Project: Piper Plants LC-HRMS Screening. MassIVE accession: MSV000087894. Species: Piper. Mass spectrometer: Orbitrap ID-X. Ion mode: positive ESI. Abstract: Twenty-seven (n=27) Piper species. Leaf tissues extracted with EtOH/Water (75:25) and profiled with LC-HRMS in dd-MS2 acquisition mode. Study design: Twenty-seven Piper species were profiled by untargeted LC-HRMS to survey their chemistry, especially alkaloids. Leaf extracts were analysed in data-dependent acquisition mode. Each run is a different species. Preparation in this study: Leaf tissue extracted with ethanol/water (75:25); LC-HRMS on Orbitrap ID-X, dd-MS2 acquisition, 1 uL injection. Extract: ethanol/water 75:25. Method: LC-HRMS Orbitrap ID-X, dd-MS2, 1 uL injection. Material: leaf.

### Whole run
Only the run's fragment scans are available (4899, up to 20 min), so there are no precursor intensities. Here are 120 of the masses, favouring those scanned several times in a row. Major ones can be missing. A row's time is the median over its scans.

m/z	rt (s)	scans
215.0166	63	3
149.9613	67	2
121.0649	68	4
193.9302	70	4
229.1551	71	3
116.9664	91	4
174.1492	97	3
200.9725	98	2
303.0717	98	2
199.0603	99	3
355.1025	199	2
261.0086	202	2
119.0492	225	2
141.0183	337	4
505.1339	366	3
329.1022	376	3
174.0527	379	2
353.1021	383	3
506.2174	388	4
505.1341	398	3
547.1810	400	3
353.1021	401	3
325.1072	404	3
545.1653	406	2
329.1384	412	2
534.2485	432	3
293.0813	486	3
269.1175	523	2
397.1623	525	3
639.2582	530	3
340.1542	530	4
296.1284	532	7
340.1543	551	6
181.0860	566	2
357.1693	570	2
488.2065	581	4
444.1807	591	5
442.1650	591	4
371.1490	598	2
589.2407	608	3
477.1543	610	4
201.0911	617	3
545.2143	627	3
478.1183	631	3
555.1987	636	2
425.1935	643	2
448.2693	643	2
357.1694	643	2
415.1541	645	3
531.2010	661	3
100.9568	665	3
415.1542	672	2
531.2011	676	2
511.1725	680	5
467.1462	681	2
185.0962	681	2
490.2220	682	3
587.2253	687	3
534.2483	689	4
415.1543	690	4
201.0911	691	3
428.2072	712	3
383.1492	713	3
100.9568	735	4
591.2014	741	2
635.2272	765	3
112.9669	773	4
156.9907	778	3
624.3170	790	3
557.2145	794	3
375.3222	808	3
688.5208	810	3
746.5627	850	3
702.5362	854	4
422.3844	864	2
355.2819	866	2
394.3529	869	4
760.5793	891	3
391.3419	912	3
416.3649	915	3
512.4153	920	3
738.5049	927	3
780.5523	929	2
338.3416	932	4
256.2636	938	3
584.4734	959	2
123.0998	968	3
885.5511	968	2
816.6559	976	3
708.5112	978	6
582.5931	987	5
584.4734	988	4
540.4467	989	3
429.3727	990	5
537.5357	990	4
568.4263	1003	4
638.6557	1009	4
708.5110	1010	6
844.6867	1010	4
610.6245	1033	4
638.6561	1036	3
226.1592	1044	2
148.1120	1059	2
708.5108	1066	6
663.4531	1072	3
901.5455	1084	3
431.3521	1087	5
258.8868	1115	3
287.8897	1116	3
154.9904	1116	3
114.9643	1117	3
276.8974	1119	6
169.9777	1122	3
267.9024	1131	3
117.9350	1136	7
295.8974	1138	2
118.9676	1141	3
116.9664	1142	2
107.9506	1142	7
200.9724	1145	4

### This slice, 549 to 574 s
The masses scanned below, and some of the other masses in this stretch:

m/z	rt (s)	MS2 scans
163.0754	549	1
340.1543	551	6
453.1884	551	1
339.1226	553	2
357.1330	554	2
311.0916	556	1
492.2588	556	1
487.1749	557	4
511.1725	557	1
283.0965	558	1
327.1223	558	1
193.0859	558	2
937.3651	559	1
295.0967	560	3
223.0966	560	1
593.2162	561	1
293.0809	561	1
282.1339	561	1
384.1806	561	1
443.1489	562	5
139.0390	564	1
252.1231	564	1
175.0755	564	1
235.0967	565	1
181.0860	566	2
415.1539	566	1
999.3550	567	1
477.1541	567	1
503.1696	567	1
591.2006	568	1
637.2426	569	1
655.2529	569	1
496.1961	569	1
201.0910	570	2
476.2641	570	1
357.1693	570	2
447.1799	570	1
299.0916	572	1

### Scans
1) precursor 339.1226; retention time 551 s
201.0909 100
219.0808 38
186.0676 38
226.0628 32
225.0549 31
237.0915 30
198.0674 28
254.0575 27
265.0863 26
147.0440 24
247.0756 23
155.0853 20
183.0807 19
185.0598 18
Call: Fragment formulas: 265.0863 C17H13O3+, 237.0915 C16H13O2+, 225.0549 C14H9O3+, 219.0808 C16H11O+, 201.0909 C13H13O2+, 147.0440 C9H7O2+. Ion formula C20H19O5+; adduct and structure open.

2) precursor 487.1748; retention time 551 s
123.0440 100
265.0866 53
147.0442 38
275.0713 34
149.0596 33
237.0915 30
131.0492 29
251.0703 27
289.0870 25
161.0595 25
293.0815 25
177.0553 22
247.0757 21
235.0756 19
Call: Reads as calcium adduct ion (CaC17H37NO10S+).

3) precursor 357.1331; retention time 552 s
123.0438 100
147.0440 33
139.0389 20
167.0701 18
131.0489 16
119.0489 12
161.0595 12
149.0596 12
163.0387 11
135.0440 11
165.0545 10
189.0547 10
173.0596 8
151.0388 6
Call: Assigned product ions: 167.0701 C9H11O3+, 147.0440 C9H7O2+, 139.0389 C7H7O3+, 123.0438 C7H7O2+. Ion formula C20H21O6+; adduct and structure open.

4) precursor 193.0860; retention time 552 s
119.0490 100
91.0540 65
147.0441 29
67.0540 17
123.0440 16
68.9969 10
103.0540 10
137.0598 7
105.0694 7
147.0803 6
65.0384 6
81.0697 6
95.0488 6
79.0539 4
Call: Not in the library, but it fragments like 3-hydroxycinnamic acid (O=C(O)C=Cc1cccc(O)c1) offset by +28.0313 = +C2H4. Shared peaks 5, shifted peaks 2. Ion C11H13O3+, neutral C11H12O3. The scaffold is a hypothesis.

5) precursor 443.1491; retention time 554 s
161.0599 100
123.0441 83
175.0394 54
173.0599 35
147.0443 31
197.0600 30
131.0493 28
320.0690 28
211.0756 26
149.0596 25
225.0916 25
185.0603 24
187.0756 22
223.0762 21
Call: Assigned ions: 197.0600 C13H9O2+, 175.0394 C10H7O3+, 173.0599 C11H9O2+, 161.0599 C10H9O2+, 147.0443 C9H7O2+, 123.0441 C7H7O2+. Ion C27H23O6+, likely [M+H]+ of C27H22O6; structure open.
Chance of each structure for C27H22O6 [M+H]+:
  Mulberrofuran H, CC12C=C(c3c(O)cc(-c4cc5ccc(O)cc5o4)cc3O)CC(C1)c1ccc(O)cc1O2 0.49
  not listed 0.51

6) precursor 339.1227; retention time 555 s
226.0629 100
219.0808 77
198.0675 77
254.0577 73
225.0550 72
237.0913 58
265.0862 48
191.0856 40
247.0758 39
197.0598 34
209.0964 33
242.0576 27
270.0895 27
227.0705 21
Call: Ion formula C20H19O5+; adduct and structure open.

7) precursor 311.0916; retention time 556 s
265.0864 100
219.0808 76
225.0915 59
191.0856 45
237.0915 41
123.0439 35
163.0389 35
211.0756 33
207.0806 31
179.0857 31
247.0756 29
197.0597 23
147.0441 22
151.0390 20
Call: Fragment formulas: 265.0864 C17H13O3+, 237.0915 C16H13O2+, 225.0915 C15H13O2+, 219.0808 C16H11O+, 191.0856 C15H11+, 123.0439 C7H7O2+. Ion formula C18H15O5+; adduct and structure open.

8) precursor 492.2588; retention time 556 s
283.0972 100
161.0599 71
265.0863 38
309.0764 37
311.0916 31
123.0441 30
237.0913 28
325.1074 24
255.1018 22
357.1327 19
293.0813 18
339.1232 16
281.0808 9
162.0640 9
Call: Tentative composition C26H38NO8+. This scan alone may not settle the call. Some main peaks are unassigned, so the spectrum may be mixed.

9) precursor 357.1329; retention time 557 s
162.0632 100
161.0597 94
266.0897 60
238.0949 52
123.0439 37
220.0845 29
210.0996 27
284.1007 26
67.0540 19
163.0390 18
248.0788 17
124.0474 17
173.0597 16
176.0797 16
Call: Ion formula C20H21O6+; adduct and structure open. This scan alone may not settle the call. Some main peaks are unassigned, so the spectrum may be mixed.

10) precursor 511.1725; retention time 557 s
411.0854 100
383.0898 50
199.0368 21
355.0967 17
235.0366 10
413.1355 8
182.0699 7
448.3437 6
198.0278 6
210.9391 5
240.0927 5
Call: Candidate ion formulas, none certain: C21H32N2NaO9S+ 0.34. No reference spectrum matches.

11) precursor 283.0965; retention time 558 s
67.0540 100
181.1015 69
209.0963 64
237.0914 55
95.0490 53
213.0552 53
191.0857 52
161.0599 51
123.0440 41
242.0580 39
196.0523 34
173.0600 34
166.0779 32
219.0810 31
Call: Assigned ions: 237.0914 C16H13O2+, 209.0963 C15H13O+, 181.1015 C14H13+, 67.0540 C5H7+. Ion formula C17H15O4+; adduct and structure open.

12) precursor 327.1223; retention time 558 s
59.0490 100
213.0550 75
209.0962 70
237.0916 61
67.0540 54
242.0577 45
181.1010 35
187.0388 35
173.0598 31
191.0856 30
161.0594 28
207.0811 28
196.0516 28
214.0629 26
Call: Tentative composition C19H19O5+.

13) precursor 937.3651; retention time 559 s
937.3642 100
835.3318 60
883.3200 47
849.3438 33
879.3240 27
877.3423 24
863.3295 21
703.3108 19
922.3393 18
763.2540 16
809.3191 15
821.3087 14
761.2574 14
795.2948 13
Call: Mass differences fit C2H4O2 to 877.3423. No formula scored well. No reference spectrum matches.

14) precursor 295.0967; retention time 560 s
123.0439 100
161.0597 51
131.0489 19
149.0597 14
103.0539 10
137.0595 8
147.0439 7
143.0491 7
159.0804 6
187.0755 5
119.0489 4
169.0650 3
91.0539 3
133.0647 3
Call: Ion formula C18H15O4+; adduct and structure open.

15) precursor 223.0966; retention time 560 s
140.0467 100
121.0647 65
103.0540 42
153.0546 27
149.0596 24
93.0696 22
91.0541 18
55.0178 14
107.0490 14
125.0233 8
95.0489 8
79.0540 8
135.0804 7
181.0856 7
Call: Ion formula C12H15O4+; adduct and structure open. Class: Phenol esters.

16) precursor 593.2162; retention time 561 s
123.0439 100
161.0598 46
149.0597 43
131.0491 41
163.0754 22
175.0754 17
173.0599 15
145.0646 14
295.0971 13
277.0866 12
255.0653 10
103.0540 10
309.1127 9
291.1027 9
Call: Small ions: 123.0439 C7H7O2+, 103.0540 C8H7+. Candidate ion formulas, none certain: C36H33O8+ 0.30. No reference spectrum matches.

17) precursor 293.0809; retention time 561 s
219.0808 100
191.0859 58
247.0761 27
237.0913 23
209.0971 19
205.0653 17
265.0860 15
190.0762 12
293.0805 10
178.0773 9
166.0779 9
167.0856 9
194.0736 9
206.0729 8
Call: Ion formula C18H13O4+; adduct and structure open.

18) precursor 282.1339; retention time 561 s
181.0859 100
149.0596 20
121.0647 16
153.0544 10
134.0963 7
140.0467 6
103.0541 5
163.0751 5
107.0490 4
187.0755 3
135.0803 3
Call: Fragment formulas: 181.0859 C10H13O3+, 149.0596 C9H9O2+, 121.0647 C8H9O+. Ion formula C14H20NO5+; adduct and structure open. Class: Phenol esters.

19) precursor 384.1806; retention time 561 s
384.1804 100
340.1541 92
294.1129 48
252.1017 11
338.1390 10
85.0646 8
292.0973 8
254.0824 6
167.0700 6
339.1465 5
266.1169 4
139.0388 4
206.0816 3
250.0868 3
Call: Peaks explained: 340.1541 C20H22NO4+, 338.1390 C20H20NO4+, 294.1129 C18H16NO3+, 252.1017 C16H14NO2+, 167.0700 C9H11O3+, 85.0646 C5H9O+. Tentative composition C22H26NO5+.

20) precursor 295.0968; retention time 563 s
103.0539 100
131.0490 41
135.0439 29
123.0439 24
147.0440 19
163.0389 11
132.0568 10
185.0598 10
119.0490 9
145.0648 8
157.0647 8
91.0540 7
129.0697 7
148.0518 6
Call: Ion formula C18H15O4+; adduct and structure open.

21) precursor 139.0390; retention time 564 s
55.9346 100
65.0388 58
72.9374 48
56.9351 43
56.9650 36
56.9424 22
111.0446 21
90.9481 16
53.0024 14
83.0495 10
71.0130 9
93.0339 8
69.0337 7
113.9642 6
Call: Mass differences fit CO to 111.0446, C2H2O3 to 65.0388. Assigned product ions: 111.0446 C6H7O2+, 93.0339 C6H5O+, 83.0495 C5H7O+, 71.0130 C3H3O2+, 65.0388 C5H5+, 53.0024 C3HO+. Tentative composition C7H7O3+. Some main peaks are unassigned, so the spectrum may be mixed.

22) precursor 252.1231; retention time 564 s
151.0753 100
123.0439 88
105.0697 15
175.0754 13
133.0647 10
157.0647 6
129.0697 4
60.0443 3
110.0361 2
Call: Ion formula C13H18NO4+; adduct and structure open. Class: Phenol esters.

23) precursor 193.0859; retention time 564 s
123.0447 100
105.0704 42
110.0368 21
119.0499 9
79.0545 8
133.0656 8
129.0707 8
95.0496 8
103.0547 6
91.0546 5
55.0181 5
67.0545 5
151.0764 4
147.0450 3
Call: Ion formula C11H13O3+; adduct and structure open. Possibly formed in the source.

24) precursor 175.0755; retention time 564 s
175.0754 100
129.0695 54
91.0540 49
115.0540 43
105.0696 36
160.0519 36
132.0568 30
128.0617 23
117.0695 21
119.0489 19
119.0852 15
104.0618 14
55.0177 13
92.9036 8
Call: Ion formula C11H11O2+; adduct and structure open.

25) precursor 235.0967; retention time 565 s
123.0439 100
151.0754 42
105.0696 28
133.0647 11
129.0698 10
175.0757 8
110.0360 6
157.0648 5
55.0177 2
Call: Peaks explained: 151.0754 C9H11O2+, 123.0439 C7H7O2+, 105.0696 C8H9+. Ion formula C13H15O4+; adduct and structure open. Class: Phenol esters.

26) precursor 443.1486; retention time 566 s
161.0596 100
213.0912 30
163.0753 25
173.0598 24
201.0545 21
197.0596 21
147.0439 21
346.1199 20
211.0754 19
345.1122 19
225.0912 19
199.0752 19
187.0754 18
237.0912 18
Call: Ion C27H23O6+, likely [M+H]+ of C27H22O6; structure open. Class: 2-arylbenzofuran flavonoids.
Chance of each structure for C27H22O6 [M+H]+:
  Mulberrofuran H, CC12C=C(c3c(O)cc(-c4cc5ccc(O)cc5o4)cc3O)CC(C1)c1ccc(O)cc1O2 0.49
  not listed 0.51

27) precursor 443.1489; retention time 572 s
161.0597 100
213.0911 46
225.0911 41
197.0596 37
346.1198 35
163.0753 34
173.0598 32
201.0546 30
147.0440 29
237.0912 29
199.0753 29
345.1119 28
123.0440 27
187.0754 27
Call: Assigned product ions: 225.0911 C15H13O2+, 213.0911 C14H13O2+, 197.0596 C13H9O2+, 173.0598 C11H9O2+, 163.0753 C10H11O2+, 161.0597 C10H9O2+. Ion C27H23O6+, likely [M+H]+ of C27H22O6; structure open. Class: 2-arylbenzofuran flavonoids.
Chance of each structure for C27H22O6 [M+H]+:
  Mulberrofuran H, CC12C=C(c3c(O)cc(-c4cc5ccc(O)cc5o4)cc3O)CC(C1)c1ccc(O)cc1O2 0.49
  not listed 0.51

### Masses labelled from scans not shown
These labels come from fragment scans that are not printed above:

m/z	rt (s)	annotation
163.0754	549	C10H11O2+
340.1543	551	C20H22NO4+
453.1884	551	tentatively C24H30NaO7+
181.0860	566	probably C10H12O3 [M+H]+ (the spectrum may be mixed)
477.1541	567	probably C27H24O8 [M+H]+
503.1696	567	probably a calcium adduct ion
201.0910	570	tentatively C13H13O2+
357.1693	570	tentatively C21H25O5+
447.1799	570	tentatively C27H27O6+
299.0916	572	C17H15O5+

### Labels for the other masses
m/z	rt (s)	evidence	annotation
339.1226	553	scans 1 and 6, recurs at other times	C20H19O5+ (perhaps background, or a peak's tail)
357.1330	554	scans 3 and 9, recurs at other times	C20H21O6+ (perhaps background, or a peak's tail)
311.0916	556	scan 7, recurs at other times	C18H15O5+ (perhaps background, or a peak's tail)
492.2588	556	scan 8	tentatively C26H38NO8+ (the spectrum may be mixed)
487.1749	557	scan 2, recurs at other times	probably a calcium adduct ion (perhaps background, or a peak's tail)
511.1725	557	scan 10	unlabelled
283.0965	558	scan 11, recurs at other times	C17H15O4+ (perhaps background, or a peak's tail)
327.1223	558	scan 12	tentatively C19H19O5+
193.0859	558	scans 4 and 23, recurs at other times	C11H13O3+ (perhaps background, or a peak's tail)
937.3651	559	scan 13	unlabelled
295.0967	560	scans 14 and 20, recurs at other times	C18H15O4+ (perhaps background, or a peak's tail)
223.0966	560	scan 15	C12H15O4+
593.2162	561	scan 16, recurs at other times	unlabelled (perhaps background, or a peak's tail)
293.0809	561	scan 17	C18H13O4+
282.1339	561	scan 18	C14H20NO5+
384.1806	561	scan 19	tentatively C22H26NO5+
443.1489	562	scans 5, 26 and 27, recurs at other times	probably C27H22O6 [M+H]+ (perhaps background, or a peak's tail)
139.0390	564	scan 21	tentatively C7H7O3+ (the spectrum may be mixed)
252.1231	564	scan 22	C13H18NO4+
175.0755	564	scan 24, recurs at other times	C11H11O2+ (perhaps background, or a peak's tail)
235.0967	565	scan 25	C13H15O4+
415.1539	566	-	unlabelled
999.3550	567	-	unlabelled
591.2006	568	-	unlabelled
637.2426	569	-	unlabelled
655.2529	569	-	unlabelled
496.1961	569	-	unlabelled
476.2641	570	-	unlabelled